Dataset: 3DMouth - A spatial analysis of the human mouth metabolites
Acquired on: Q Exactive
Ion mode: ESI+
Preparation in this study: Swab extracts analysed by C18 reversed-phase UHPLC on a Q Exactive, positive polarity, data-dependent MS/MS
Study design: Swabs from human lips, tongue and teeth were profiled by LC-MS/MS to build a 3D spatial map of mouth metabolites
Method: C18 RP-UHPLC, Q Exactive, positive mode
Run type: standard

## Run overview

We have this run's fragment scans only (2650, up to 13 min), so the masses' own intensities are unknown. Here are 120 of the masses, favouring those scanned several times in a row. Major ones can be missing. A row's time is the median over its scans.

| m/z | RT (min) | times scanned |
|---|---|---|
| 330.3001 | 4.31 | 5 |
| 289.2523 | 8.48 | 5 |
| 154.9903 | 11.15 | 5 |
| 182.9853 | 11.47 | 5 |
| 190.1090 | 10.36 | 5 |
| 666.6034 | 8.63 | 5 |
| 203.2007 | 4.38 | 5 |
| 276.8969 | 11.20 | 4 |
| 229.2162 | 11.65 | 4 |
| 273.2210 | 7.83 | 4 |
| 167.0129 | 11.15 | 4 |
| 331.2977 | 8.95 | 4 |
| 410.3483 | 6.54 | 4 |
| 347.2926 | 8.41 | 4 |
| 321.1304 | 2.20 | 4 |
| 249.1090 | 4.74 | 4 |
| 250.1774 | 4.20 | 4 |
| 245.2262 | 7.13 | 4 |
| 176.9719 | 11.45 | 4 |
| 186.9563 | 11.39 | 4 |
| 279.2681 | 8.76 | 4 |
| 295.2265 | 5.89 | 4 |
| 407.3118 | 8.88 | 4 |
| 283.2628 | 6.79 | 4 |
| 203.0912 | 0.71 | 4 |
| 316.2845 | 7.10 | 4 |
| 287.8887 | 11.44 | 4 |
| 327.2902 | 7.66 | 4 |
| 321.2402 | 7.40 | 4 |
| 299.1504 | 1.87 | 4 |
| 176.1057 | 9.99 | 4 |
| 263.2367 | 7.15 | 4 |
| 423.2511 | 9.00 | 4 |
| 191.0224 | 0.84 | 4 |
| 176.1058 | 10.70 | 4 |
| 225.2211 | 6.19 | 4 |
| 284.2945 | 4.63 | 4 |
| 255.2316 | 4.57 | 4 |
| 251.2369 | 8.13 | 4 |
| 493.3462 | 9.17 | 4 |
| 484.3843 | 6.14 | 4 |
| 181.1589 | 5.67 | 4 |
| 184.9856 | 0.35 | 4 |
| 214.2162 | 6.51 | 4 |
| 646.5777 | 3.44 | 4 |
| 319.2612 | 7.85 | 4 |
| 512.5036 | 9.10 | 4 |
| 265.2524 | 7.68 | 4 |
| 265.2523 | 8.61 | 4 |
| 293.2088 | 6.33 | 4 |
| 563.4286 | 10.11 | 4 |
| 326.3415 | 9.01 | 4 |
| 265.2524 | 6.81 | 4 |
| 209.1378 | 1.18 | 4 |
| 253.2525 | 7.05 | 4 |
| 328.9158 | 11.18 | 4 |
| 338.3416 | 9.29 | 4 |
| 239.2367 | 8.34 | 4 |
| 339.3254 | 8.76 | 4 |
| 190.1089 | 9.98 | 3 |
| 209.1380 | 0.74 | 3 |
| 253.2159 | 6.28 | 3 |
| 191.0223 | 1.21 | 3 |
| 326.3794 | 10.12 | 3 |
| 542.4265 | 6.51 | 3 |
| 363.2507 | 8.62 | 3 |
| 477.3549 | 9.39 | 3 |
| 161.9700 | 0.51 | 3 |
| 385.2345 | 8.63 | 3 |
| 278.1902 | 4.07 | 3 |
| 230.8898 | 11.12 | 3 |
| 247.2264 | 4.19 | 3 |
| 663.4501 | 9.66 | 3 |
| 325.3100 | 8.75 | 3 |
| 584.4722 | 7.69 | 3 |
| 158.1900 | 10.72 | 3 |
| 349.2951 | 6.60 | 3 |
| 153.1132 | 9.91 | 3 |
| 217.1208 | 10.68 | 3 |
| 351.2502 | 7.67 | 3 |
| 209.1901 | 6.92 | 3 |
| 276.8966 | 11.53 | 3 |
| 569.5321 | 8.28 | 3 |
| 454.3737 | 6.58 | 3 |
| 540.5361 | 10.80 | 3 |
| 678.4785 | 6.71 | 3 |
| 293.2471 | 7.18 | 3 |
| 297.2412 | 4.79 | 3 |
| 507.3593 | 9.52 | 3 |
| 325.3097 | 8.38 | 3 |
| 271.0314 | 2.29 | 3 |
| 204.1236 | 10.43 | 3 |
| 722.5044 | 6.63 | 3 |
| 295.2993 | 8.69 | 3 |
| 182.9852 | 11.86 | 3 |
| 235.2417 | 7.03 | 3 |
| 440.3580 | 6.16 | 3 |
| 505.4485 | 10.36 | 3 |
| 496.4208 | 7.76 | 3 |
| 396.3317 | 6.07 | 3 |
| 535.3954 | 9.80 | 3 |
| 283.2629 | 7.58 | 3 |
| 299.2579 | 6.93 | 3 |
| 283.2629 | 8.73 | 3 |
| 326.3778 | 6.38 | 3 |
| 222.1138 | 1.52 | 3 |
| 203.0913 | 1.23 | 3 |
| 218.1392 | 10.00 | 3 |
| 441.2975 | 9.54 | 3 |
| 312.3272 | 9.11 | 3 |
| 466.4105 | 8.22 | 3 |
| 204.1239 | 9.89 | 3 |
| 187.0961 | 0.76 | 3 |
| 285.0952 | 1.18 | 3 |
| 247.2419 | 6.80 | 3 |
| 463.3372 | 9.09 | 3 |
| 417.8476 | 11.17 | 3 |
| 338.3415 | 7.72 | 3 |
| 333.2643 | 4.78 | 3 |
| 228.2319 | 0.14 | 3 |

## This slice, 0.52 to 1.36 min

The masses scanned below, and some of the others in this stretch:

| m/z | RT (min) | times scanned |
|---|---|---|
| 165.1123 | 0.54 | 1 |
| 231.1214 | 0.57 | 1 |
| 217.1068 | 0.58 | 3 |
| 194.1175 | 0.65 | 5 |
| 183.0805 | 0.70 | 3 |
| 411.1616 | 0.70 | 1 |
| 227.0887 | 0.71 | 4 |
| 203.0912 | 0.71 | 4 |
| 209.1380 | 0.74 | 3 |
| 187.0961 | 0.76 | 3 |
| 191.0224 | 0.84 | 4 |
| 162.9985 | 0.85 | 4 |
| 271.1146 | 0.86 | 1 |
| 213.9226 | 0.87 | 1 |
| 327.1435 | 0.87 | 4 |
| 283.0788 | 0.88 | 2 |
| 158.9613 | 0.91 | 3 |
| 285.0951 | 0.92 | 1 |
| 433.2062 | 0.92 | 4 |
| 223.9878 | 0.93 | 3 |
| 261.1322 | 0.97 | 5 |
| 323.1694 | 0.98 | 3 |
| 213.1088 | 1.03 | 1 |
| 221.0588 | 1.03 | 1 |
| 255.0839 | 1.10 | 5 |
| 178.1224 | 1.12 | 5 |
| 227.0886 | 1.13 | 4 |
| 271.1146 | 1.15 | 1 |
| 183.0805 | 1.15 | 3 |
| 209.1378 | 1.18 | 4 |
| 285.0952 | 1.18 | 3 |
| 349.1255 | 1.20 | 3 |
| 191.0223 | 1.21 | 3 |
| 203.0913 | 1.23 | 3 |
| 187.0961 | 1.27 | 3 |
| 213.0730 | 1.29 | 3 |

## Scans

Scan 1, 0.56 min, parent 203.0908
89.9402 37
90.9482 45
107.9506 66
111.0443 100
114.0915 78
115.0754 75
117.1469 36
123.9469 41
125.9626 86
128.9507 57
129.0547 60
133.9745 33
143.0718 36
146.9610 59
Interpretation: Likely formula C9H14O5 ([M+H]+, ion C9H15O5+).

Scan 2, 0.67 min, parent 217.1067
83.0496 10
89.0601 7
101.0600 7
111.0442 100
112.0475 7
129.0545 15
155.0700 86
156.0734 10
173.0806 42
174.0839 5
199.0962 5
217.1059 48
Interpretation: The ion is C10H17O5+. (p = 0.99).
Assigned peaks: 217.1059: C10H17O5+ precursor; 199.0962: C10H15O4+ (loss of H2O); 173.0806: C8H13O4+ (loss of C2H4O); 155.0700: C8H11O3+ (loss of C2H6O2); 129.0545: C6H9O3+ (loss of C4H8O2); 111.0442: C6H7O2+; 101.0600: C5H9O2+; 89.0601: C4H9O2+; 83.0496: C5H7O+

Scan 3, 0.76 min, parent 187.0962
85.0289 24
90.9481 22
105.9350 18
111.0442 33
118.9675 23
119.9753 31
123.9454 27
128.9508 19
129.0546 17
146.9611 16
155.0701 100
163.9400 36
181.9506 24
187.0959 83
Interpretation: Best ion formula, uncertain: C9H15O4+.

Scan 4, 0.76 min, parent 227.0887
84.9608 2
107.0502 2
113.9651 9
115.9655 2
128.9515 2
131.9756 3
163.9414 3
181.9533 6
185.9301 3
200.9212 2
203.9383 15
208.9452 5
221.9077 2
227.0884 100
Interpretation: Reads as inorganic or metal-containing ion. (p = 0.80)

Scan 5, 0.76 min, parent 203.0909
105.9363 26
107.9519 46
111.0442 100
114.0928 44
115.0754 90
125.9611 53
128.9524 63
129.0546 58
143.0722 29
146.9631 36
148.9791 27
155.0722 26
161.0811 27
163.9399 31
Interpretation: Likely formula C9H14O5 ([M+H]+, ion C9H15O5+).

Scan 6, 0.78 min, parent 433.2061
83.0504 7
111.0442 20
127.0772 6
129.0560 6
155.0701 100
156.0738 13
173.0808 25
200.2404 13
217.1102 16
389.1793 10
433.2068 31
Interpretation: [2M+H]+ of C10H16O5; best candidate, uncertain: Lactone G (AA-DEG), O=C1CCCCC(=O)OCCOCCO1. Another ion of the same compound would help confirm this. (p = 0.56).
Assigned peaks: 433.2068: C20H33O10+ precursor; 173.0808: C8H13O4+; 155.0701: C8H11O3+; 111.0442: C6H7O2+

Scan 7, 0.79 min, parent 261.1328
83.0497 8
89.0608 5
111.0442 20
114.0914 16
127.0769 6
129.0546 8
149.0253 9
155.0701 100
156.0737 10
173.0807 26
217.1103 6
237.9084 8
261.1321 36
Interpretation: Reads as magnesium adduct ion (MgC12H19N3O2+). (p = 0.65)

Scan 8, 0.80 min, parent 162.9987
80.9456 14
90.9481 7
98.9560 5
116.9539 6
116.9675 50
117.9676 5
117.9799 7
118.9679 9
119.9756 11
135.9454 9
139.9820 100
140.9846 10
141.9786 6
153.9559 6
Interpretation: Reads as inorganic or metal-containing ion. (p = 0.80)

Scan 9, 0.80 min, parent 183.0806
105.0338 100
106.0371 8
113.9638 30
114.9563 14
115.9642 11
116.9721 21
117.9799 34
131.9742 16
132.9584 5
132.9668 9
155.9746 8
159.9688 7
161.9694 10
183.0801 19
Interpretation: [M+H]+ of C13H10O, probably Benzophenone, O=C(c1ccccc1)c1ccccc1. Some main peaks are unassigned, so the spectrum may be mixed.

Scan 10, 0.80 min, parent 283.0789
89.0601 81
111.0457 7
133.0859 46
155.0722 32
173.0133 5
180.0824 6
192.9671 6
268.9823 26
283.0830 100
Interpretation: Fragments with one fitting formula: 133.0859 C6H13O3+, 89.0601 C4H9O2+. No formula scored well. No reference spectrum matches.

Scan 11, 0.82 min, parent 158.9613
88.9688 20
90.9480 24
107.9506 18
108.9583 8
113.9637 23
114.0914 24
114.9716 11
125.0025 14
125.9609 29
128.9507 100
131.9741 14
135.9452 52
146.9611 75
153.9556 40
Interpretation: Reads as salt cluster ion. (p = 0.80)

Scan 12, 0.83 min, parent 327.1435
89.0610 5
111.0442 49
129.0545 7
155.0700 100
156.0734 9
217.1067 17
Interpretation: Best ion formula, uncertain: C16H23O7+. (p = 0.61).
Assigned peaks: 217.1067: C10H17O5+; 155.0700: C8H11O3+; 129.0545: C6H9O3+; 111.0442: C6H7O2+

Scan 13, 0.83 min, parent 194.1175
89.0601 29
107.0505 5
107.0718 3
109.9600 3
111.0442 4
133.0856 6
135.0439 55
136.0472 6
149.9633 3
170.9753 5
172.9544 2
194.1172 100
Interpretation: The ion is C11H16NO2+. (p = 0.99).
Assigned peaks: 194.1172: C11H16NO2+ precursor; 135.0439: C8H7O2+ (loss of C3H9N); 111.0442: C6H7O2+ (loss of C5H9N)

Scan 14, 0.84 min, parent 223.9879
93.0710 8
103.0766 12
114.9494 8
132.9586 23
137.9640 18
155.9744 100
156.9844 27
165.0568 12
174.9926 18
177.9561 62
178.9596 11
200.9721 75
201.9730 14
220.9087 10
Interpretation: Reads as inorganic or metal-containing ion. (p = 0.80)

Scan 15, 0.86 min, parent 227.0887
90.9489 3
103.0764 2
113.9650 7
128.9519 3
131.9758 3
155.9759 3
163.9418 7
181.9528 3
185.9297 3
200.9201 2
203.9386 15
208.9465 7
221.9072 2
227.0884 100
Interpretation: Reads as inorganic or metal-containing ion. (p = 0.80)

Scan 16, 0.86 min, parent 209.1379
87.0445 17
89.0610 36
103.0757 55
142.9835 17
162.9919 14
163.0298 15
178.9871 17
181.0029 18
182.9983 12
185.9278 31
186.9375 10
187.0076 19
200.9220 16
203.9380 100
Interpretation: Likely formula C9H20O5 ([M+H]+, ion C9H21O5+). Some main peaks are unassigned, so the spectrum may be mixed.

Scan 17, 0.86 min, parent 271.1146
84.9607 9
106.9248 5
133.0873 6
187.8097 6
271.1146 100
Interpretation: The ion is C11H20NaO6+. Another ion of the same compound would help confirm this.

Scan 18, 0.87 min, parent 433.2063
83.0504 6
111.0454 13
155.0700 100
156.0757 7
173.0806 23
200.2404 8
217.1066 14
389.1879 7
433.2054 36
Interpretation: [2M+H]+ of C10H16O5; best candidate, uncertain: Lactone G (AA-DEG), O=C1CCCCC(=O)OCCOCCO1. Another ion of the same compound would help confirm this. (p = 0.57).
Assigned peaks: 433.2054: C20H33O10+ precursor; 217.1066: C10H17O5+; 173.0806: C8H13O4+; 155.0700: C8H11O3+

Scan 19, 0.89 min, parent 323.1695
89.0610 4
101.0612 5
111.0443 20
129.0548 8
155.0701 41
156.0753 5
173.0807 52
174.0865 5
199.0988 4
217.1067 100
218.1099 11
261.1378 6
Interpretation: The ion is C14H27O8+. (p = 0.98). Likely class: Fatty Acyls.
Assigned peaks: 217.1067: C10H17O5+; 173.0807: C8H13O4+; 155.0701: C8H11O3+; 129.0548: C6H9O3+; 111.0443: C6H7O2+

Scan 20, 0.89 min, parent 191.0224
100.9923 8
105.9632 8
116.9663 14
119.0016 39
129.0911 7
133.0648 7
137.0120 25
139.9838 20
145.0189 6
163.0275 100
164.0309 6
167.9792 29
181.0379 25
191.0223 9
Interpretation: Mass differences fit CO to 163.0275. No formula scored well. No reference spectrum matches.

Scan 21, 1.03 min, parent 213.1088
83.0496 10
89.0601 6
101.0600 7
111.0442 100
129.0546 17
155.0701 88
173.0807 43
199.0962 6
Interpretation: Fragments with one fitting formula: 101.0600 C5H9O2+, 89.0601 C4H9O2+. No formula scored well. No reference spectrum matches.

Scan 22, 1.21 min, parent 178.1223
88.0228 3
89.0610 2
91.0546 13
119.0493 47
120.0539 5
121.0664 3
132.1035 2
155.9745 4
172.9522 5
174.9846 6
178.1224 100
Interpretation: The ion is C11H16NO+. (p = 1.00).
Assigned peaks: 178.1224: C11H16NO+ precursor; 119.0493: C8H7O+ (loss of C3H9N); 91.0546: C7H7+ (loss of C4H9NO)

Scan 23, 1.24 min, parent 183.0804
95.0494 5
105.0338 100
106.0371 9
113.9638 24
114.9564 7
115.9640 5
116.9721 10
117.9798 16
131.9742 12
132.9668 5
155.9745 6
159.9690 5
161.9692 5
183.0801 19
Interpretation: [M+H]+ of C13H10O, probably Benzophenone, O=C(c1ccccc1)c1ccccc1. (p = 0.76).
Chance of each structure for C13H10O [M+H]+: Benzophenone, O=C(c1ccccc1)c1ccccc1: 76%; not listed: 24%
Assigned peaks: 183.0801: C13H11O+ precursor; 105.0338: C7H5O+ benzoyl; 95.0494: C6H7O+ (loss of C7H4)

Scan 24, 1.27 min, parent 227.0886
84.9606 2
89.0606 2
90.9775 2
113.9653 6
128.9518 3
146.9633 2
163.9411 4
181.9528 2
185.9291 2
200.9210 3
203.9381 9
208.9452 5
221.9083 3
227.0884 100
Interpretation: Reads as inorganic or metal-containing ion. (p = 0.80)

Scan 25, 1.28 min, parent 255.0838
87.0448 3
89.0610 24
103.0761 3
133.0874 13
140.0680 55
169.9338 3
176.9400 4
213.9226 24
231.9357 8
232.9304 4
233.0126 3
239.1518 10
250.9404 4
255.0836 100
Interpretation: Best ion formula, uncertain: C10H16NaO6+. Another ion of the same compound would help confirm this.

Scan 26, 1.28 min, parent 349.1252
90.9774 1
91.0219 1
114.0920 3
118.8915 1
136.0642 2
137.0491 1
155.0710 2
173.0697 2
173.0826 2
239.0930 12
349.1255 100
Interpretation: Fragments with one fitting formula: 173.0826 C9H9N4+, 155.0710 C8H11O3+, 114.0920 C6H12NO+. Candidate ion formulas, none certain: C14H17N6O5+ 0.22. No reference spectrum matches.

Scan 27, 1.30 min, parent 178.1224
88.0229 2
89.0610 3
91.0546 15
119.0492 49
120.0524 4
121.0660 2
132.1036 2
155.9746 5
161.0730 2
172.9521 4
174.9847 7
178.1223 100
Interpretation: The ion is C11H16NO+. (p = 1.00).
Assigned peaks: 178.1223: C11H16NO+ precursor; 119.0492: C8H7O+ (loss of C3H9N); 91.0546: C7H7+ (loss of C4H9NO)

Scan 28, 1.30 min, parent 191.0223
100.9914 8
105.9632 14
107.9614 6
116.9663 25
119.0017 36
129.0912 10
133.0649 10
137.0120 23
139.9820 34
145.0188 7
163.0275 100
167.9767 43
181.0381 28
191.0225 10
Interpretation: Mass differences fit CO to 163.0275. No formula scored well. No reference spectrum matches.

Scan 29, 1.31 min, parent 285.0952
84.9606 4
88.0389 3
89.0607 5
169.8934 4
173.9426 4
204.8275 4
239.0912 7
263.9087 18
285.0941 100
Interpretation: Mass differences fit CH2O2 to 239.0912. Fragments with one fitting formula: 88.0389 C3H6NO2+. No formula scored well. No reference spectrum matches.

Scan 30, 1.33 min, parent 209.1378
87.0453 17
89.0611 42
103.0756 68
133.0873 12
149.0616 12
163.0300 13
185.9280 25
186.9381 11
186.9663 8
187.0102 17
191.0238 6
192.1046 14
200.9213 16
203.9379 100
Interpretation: The ion is C9H21O5+. Some main peaks are unassigned, so the spectrum may be mixed.

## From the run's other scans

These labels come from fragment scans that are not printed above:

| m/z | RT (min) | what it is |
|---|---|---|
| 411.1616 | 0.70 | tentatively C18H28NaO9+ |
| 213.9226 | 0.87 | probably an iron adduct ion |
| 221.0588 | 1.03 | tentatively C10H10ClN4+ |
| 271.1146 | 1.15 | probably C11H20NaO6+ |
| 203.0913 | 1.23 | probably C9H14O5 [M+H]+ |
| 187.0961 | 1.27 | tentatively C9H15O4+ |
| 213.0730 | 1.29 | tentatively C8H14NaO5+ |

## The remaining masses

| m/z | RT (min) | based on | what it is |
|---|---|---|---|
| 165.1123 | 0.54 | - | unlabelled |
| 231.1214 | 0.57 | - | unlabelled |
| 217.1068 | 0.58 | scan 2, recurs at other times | C10H17O5+ (perhaps background, or a peak's tail) |
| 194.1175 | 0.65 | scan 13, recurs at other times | C11H16NO2+ (perhaps background, or a peak's tail) |
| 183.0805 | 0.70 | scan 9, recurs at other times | likely Benzophenone, C13H10O [M+H]+ (the spectrum may be mixed), usually a lab contaminant (perhaps background, or a peak's tail) |
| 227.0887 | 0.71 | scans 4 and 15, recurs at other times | probably an inorganic or metal-containing ion (perhaps background, or a peak's tail) |
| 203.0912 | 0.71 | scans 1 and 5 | probably C9H14O5 [M+H]+ |
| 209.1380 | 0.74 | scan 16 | probably C9H20O5 [M+H]+ (the spectrum may be mixed) |
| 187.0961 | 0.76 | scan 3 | tentatively C9H15O4+ |
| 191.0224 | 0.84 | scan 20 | unlabelled |
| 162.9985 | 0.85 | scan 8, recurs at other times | probably an inorganic or metal-containing ion (perhaps background, or a peak's tail) |
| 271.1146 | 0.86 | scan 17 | probably C11H20NaO6+ |
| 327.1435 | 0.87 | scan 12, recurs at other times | tentatively C16H23O7+ (perhaps background, or a peak's tail) |
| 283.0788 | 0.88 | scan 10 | unlabelled |
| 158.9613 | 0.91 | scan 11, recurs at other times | probably a salt cluster ion (perhaps background, or a peak's tail) |
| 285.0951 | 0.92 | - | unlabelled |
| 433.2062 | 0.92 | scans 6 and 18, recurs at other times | tentatively Lactone G (AA-DEG), C10H16O5 [2M+H]+, usually a lab contaminant (perhaps background, or a peak's tail) |
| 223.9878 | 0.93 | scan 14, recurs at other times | probably an inorganic or metal-containing ion (perhaps background, or a peak's tail) |
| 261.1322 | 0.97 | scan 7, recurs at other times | probably a magnesium adduct ion (perhaps background, or a peak's tail) |
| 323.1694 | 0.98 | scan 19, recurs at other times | C14H27O8+ (perhaps background, or a peak's tail) |
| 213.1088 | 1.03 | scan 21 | unlabelled |
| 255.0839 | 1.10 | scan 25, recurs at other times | tentatively C10H16NaO6+ (perhaps background, or a peak's tail) |
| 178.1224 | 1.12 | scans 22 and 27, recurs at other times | C11H16NO+ (perhaps background, or a peak's tail) |
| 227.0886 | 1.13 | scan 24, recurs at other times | probably an inorganic or metal-containing ion (perhaps background, or a peak's tail) |
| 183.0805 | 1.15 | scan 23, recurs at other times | likely Benzophenone, C13H10O [M+H]+, usually a lab contaminant (perhaps background, or a peak's tail) |
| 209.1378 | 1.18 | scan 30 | probably C9H21O5+ (the spectrum may be mixed) |
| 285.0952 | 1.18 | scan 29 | unlabelled |
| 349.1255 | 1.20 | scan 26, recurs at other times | unlabelled (perhaps background, or a peak's tail) |
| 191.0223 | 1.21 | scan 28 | unlabelled |